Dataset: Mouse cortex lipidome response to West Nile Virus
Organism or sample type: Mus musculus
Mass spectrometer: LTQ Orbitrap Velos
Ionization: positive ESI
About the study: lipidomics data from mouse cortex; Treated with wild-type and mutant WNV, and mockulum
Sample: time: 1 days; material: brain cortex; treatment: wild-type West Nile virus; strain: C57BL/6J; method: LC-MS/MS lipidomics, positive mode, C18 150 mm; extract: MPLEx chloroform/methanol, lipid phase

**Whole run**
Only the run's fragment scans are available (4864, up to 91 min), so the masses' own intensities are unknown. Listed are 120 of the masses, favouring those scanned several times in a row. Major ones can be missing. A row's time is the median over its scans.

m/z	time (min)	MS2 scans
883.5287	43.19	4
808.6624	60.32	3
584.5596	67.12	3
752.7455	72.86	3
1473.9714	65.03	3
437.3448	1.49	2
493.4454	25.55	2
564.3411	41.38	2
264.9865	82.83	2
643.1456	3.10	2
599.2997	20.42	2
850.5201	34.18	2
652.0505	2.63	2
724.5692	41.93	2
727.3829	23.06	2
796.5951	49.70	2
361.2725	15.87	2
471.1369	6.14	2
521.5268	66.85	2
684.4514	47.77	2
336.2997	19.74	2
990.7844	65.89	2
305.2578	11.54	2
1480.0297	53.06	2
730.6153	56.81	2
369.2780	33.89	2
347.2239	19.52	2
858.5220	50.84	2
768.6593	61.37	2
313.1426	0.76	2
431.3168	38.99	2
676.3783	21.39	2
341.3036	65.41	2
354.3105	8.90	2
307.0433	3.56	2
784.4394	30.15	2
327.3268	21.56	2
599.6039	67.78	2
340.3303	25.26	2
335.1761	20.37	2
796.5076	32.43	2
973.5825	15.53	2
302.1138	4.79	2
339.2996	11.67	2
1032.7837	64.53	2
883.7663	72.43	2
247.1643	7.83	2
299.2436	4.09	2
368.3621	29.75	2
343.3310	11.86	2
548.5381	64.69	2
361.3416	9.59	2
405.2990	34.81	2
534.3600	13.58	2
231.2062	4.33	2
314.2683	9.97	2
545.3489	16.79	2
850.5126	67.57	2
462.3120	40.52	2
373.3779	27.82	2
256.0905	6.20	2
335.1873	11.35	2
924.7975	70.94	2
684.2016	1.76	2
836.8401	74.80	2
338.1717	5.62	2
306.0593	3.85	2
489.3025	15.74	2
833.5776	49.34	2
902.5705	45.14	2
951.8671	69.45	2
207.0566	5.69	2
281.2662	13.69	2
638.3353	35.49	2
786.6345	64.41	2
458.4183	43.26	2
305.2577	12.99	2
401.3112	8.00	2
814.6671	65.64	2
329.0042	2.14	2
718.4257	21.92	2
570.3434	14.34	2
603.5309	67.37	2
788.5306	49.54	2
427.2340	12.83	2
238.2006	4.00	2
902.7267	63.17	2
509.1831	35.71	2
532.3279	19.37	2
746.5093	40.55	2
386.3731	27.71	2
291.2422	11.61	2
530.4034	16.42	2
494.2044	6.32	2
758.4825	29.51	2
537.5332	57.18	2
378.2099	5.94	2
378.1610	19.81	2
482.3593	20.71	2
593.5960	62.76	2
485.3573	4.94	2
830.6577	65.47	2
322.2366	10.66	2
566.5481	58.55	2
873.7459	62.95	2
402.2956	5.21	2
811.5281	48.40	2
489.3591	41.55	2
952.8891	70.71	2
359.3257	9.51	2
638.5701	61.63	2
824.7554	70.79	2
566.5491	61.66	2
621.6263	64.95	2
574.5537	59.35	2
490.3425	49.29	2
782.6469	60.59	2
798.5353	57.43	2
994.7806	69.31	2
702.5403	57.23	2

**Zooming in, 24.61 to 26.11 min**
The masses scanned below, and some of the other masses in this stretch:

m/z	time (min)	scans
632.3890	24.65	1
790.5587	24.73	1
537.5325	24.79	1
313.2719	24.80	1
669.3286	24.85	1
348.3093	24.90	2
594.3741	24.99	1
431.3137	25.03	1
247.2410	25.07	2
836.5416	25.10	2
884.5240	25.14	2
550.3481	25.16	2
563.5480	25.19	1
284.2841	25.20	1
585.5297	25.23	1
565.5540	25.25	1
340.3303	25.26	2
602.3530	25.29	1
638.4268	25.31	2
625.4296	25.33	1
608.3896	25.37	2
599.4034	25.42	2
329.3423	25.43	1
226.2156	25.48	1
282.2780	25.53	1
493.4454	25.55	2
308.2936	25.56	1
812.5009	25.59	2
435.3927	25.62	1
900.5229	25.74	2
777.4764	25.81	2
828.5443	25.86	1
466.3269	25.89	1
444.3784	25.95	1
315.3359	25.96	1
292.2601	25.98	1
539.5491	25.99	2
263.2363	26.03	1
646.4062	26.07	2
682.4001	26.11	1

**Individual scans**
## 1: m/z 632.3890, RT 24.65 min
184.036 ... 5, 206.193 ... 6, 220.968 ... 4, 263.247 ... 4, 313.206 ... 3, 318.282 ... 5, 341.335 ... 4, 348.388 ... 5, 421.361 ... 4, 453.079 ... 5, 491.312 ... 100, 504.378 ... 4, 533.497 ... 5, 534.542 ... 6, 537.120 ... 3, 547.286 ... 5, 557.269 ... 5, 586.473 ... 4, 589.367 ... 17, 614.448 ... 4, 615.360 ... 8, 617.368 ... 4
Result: Tentative composition C32H59NO9P+. This scan alone may not settle the call.
Assigned peaks:
184.036 C4H11NO5P+
491.312 C25H48O7P+

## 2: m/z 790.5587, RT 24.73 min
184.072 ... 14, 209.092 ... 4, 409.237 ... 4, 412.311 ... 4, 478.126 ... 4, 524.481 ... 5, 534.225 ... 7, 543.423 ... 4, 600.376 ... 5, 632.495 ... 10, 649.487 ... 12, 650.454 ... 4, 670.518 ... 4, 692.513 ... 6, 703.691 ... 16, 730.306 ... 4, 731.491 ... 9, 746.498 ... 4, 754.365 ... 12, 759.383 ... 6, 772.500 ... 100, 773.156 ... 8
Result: Tentative composition C42H81NO10P+. This scan alone may not settle the call.

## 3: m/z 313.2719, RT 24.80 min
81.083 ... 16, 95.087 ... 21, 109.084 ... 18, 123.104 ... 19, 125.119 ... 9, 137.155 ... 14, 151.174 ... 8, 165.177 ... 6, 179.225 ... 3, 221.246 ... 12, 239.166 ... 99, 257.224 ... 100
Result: Tentative composition C19H37O3+. This scan alone may not settle the call.

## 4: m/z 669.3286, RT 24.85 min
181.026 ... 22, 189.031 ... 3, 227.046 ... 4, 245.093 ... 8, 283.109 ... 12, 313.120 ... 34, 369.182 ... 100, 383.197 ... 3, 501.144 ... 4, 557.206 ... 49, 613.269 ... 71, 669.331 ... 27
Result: Losses from the precursor: C4H8 to 613.269. Tentative formulas, best first: C41H46N2NaO5+ 0.17. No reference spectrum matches.

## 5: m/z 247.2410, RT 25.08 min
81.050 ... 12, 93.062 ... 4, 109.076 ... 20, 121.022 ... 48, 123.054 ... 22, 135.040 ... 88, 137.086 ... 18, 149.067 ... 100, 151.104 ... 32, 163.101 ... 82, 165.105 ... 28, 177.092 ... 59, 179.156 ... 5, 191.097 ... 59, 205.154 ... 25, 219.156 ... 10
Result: Ion formula C18H31+; adduct and structure open. This scan alone may not settle the call. Much of the strong signal is not assigned to this ion.

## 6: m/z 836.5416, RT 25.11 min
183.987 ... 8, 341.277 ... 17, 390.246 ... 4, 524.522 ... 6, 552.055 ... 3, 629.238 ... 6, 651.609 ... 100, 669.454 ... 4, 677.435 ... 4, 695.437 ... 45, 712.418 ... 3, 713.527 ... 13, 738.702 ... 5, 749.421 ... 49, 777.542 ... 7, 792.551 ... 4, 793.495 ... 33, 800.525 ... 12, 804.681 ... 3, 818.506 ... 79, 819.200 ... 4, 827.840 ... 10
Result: Ion formula C46H79NO10P+; adduct and structure open. Likely class: Glycerophospholipids. This scan alone may not settle the call.
Assigned peaks:
651.609 C45H79O2+
713.527 C44H74O5P+
777.542 C45H78O8P+
818.506 C46H75O10P+•

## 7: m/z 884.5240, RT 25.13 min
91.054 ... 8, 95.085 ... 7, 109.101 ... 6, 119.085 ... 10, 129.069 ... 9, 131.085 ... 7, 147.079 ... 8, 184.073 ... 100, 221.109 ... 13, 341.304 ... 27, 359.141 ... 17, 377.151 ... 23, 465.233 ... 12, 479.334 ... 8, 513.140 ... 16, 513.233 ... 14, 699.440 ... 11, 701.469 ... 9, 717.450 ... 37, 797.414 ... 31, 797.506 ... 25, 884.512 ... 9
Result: Tentative composition C46H79NO13P+.
Assigned peaks:
91.054 C7H7+
95.085 C7H11+
109.101 C8H13+
119.085 C9H11+
129.069 C10H9+
131.085 C10H11+
147.079 C10H11O+
184.073 C5H15NO4P+
341.304 C21H41O3+
359.141 C20H24O4P+
377.151 C20H26O5P+
479.334 C28H47O6+
513.140 C22H28NO11P+•
701.469 C45H66O4P+
717.450 C41H66O8P+

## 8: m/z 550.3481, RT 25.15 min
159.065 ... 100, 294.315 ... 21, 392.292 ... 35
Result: [M+H]+ of C27H52NO8P; a weak lead is CCCCCCCCCCCCC=COCC(COP(=O)(O)OCCNC(=O)CCCCC)OC(C)=O or something close to it.
Assigned peaks:
159.065 C7H11O4+
294.315 C20H40N+
392.292 C20H43NO4P+

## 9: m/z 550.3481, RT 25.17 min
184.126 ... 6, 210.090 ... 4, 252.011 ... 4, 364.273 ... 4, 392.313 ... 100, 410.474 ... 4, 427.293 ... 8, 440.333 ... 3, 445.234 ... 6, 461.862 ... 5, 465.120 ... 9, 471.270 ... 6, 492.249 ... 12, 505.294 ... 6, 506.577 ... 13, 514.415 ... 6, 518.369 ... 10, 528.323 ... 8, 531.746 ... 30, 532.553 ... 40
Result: Tentative composition C27H53NO8P+. This scan alone may not settle the call.

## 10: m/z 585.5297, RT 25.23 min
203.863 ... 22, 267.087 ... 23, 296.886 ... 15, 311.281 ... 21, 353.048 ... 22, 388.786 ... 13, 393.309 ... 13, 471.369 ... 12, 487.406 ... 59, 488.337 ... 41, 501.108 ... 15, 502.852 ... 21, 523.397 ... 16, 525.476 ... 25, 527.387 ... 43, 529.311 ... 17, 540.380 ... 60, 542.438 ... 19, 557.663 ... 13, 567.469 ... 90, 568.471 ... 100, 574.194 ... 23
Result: Ion formula C36H70N2NaO2+; adduct and structure open. This ion alone may not settle the call.

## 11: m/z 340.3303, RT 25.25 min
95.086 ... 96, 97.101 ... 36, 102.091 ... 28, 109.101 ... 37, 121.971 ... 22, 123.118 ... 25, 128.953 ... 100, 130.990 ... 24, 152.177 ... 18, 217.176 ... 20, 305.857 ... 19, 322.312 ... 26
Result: Fragments with one fitting formula: 109.101 C8H13+, 97.101 C7H13+, 95.086 C7H11+. Formula: undetermined. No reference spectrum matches.

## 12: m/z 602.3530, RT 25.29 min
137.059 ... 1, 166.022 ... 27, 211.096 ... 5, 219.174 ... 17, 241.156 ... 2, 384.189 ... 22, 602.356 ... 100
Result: [M+Na]+ of C34H49N3O5, probably Cn1c(=O)n(Cc2cc(C(C)(C)C)c(O)c(C(C)(C)C)c2)c(=O)n(Cc2cc(C(C)(C)C)c(O)c(C(C)(C)C)c2)c1=O.
Possible structures for C34H49N3O5 [M+Na]+ (probability):
Cn1c(=O)n(Cc2cc(C(C)(C)C)c(O)c(C(C)(C)C)c2)c(=O)n(Cc2cc(C(C)(C)C)c(O)c(C(C)(C)C)c2)c1=O, p=0.77
not listed, p=0.23
Assigned peaks:
137.059 C8H9O2+
166.022 C4H5N3NaO3+
211.096 C11H15O4+
219.174 C15H23O+
241.156 C15H22NaO+
384.189 C19H27N3NaO4+
602.356 C34H49N3NaO5+ (precursor)

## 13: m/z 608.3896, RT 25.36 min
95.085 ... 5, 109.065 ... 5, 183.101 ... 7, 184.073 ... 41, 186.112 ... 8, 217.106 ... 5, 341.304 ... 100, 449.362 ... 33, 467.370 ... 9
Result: Tentative composition C30H59NO9P+.
Assigned peaks:
95.085 C7H11+
109.065 C7H9O+
183.101 C10H15O3+
184.073 C5H15NO4P+
186.112 C9H16NO3+
217.106 C10H17O5+
341.304 C21H41O3+
449.362 C28H49O4+

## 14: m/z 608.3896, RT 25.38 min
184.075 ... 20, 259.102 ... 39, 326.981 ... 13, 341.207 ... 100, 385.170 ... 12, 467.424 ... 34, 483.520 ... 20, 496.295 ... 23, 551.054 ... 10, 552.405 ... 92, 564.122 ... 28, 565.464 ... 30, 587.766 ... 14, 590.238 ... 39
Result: Tentative composition C30H59NO9P+. This scan alone may not settle the call.

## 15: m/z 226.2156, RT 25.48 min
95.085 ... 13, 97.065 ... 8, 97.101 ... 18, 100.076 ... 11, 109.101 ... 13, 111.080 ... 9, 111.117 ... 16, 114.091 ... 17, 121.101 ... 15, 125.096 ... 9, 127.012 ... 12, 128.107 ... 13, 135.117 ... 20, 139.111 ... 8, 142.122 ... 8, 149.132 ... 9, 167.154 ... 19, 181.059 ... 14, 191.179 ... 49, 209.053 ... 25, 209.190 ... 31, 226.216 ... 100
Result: A weak lead: FA 14:1 amide, C14H27NO, [M+H]+.
Assigned peaks:
95.085 C7H11+
97.065 C6H9O+
97.101 C7H13+
100.076 C5H10NO+
109.101 C8H13+
111.080 C7H11O+
111.117 C8H15+
114.091 C6H12NO+
121.101 C9H13+
125.096 C8H13O+
128.107 C7H14NO+
139.111 C9H15O+
142.122 C8H16NO+
149.132 C11H17+
191.179 C14H23+
209.190 C14H25O+
226.216 C14H28NO+ (precursor)

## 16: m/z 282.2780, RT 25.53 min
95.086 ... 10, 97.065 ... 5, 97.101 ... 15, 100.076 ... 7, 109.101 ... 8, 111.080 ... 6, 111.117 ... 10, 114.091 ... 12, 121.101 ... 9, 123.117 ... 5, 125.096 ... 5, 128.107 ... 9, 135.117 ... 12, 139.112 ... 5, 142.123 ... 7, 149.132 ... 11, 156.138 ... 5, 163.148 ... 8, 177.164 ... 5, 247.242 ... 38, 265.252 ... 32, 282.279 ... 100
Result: A weak lead: FA 18:1 amide, C18H35NO, [M+H]+.
Assigned peaks:
95.086 C7H11+
97.065 C6H9O+
97.101 C7H13+
100.076 C5H10NO+
109.101 C8H13+
111.080 C7H11O+
111.117 C8H15+
114.091 C6H12NO+
121.101 C9H13+
123.117 C9H15+
125.096 C8H13O+
128.107 C7H14NO+
135.117 C10H15+
139.112 C9H15O+
142.123 C8H16NO+
149.132 C11H17+
156.138 C9H18NO+
247.242 C18H31+
265.252 C18H33O+
282.279 C18H36NO+ (precursor)

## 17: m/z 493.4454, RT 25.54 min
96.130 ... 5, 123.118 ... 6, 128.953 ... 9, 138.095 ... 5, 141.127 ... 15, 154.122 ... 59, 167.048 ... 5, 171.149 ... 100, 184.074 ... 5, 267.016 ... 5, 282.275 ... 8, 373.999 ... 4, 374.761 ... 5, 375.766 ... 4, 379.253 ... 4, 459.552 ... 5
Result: Tentative formulas, best first: C29H57N4O2+ 0.17. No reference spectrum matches.

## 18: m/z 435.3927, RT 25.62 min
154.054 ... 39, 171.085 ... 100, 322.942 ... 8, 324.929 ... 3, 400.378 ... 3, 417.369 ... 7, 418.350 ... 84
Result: Ion formula C27H51N2O2+; adduct and structure open. This scan alone may not settle the call. Much of the strong signal is not assigned to this ion.

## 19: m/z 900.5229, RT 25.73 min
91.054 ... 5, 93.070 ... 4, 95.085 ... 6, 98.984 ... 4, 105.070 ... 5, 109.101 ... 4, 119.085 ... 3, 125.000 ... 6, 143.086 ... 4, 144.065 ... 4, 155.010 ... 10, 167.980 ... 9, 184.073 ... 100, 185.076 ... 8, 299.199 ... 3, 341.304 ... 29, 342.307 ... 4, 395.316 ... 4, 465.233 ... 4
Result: Fragments with one fitting formula: 95.085 C7H11+, 91.054 C7H7+. Formula: undetermined. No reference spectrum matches.

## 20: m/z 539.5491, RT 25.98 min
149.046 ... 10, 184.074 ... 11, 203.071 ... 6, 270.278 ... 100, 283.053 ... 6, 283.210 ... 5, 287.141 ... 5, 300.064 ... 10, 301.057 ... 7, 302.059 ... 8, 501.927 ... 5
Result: Possibly a dimer of the ion at 270.278. Fragments with one fitting formula: 149.046 C6H5N4O+. Tentative formulas, best first: C34H71N2O2+ 0.40. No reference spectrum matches.

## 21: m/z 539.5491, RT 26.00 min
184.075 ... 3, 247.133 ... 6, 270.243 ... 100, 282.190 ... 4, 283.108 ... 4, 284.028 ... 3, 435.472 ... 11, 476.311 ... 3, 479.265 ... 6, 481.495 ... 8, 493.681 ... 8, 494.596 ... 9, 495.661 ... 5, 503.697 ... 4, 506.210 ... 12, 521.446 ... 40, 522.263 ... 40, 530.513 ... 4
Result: Tentative composition C34H71N2O2+.

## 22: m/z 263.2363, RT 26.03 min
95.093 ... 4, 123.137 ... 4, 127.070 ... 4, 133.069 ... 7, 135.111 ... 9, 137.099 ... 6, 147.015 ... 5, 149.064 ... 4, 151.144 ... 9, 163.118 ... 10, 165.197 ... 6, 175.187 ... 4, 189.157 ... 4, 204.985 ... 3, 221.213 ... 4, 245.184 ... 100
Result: Ion formula C18H31O+; adduct and structure open. This scan alone may not settle the call. Much of the strong signal is not assigned to this ion.

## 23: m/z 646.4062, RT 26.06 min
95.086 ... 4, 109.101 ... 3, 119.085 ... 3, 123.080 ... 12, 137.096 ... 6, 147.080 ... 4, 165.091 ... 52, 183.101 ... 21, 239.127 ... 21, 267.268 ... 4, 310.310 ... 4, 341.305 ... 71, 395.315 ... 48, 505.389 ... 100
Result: Tentative composition C33H61NO9P+.
Assigned peaks:
123.080 C8H11O+
137.096 C9H13O+
165.091 C10H13O2+
183.101 C10H15O3+
239.127 C13H19O4+
341.305 C21H41O3+
395.315 C24H43O4+
505.389 C31H53O5+

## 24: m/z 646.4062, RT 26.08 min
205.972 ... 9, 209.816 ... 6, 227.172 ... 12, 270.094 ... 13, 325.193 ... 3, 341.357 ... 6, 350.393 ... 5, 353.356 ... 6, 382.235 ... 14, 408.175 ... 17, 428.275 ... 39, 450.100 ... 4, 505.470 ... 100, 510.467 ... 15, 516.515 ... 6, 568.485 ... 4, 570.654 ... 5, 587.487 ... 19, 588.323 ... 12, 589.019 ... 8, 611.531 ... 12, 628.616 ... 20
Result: Tentative composition C33H61NO9P+. This scan alone may not settle the call.

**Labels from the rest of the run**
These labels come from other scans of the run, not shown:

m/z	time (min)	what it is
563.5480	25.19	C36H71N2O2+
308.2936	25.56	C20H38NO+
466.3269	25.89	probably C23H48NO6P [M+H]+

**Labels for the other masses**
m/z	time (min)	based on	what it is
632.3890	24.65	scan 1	tentatively C32H59NO9P+
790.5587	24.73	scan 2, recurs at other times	tentatively C42H81NO10P+ (perhaps background, or a peak's tail)
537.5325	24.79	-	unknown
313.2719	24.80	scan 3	tentatively C19H37O3+
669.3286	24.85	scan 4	unknown
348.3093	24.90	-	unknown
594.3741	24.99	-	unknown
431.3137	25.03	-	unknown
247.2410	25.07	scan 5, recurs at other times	probably C18H31+ (the spectrum may be mixed) (perhaps background, or a peak's tail)
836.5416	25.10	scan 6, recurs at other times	probably C46H79NO10P+ (perhaps background, or a peak's tail)
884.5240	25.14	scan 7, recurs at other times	tentatively C46H79NO13P+ (perhaps background, or a peak's tail)
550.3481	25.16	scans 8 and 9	tentatively CCCCCCCCCCCCC=COCC(COP(=O)(O)OCCNC(=O)CCCCC)OC(C)=O or an isomer, C27H52NO8P [M+H]+
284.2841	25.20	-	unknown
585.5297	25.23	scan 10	probably C36H70N2NaO2+
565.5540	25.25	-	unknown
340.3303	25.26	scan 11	unknown
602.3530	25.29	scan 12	likely Cn1c(=O)n(Cc2cc(C(C)(C)C)c(O)c(C(C)(C)C)c2)c(=O)n(Cc2cc(C(C)(C)C)c(O)c(C(C)(C)C)c2)c1=O, C34H49N3O5 [M+Na]+, usually a lab contaminant
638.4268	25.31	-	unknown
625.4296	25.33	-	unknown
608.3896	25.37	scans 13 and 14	tentatively C30H59NO9P+
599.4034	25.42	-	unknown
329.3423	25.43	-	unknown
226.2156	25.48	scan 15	tentatively FA 14:1 amide, C14H27NO [M+H]+
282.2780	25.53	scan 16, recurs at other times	tentatively FA 18:1 amide, C18H35NO [M+H]+, usually a lab contaminant (perhaps background, or a peak's tail)
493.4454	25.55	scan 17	unknown
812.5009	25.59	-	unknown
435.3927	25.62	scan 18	probably C27H51N2O2+ (the spectrum may be mixed)
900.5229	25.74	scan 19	unknown
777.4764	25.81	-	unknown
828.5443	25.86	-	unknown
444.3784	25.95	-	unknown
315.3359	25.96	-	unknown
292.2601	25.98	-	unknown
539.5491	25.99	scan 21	tentatively C34H71N2O2+
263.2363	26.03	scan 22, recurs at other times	probably C18H31O+ (the spectrum may be mixed) (perhaps background, or a peak's tail)
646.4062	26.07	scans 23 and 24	tentatively C33H61NO9P+
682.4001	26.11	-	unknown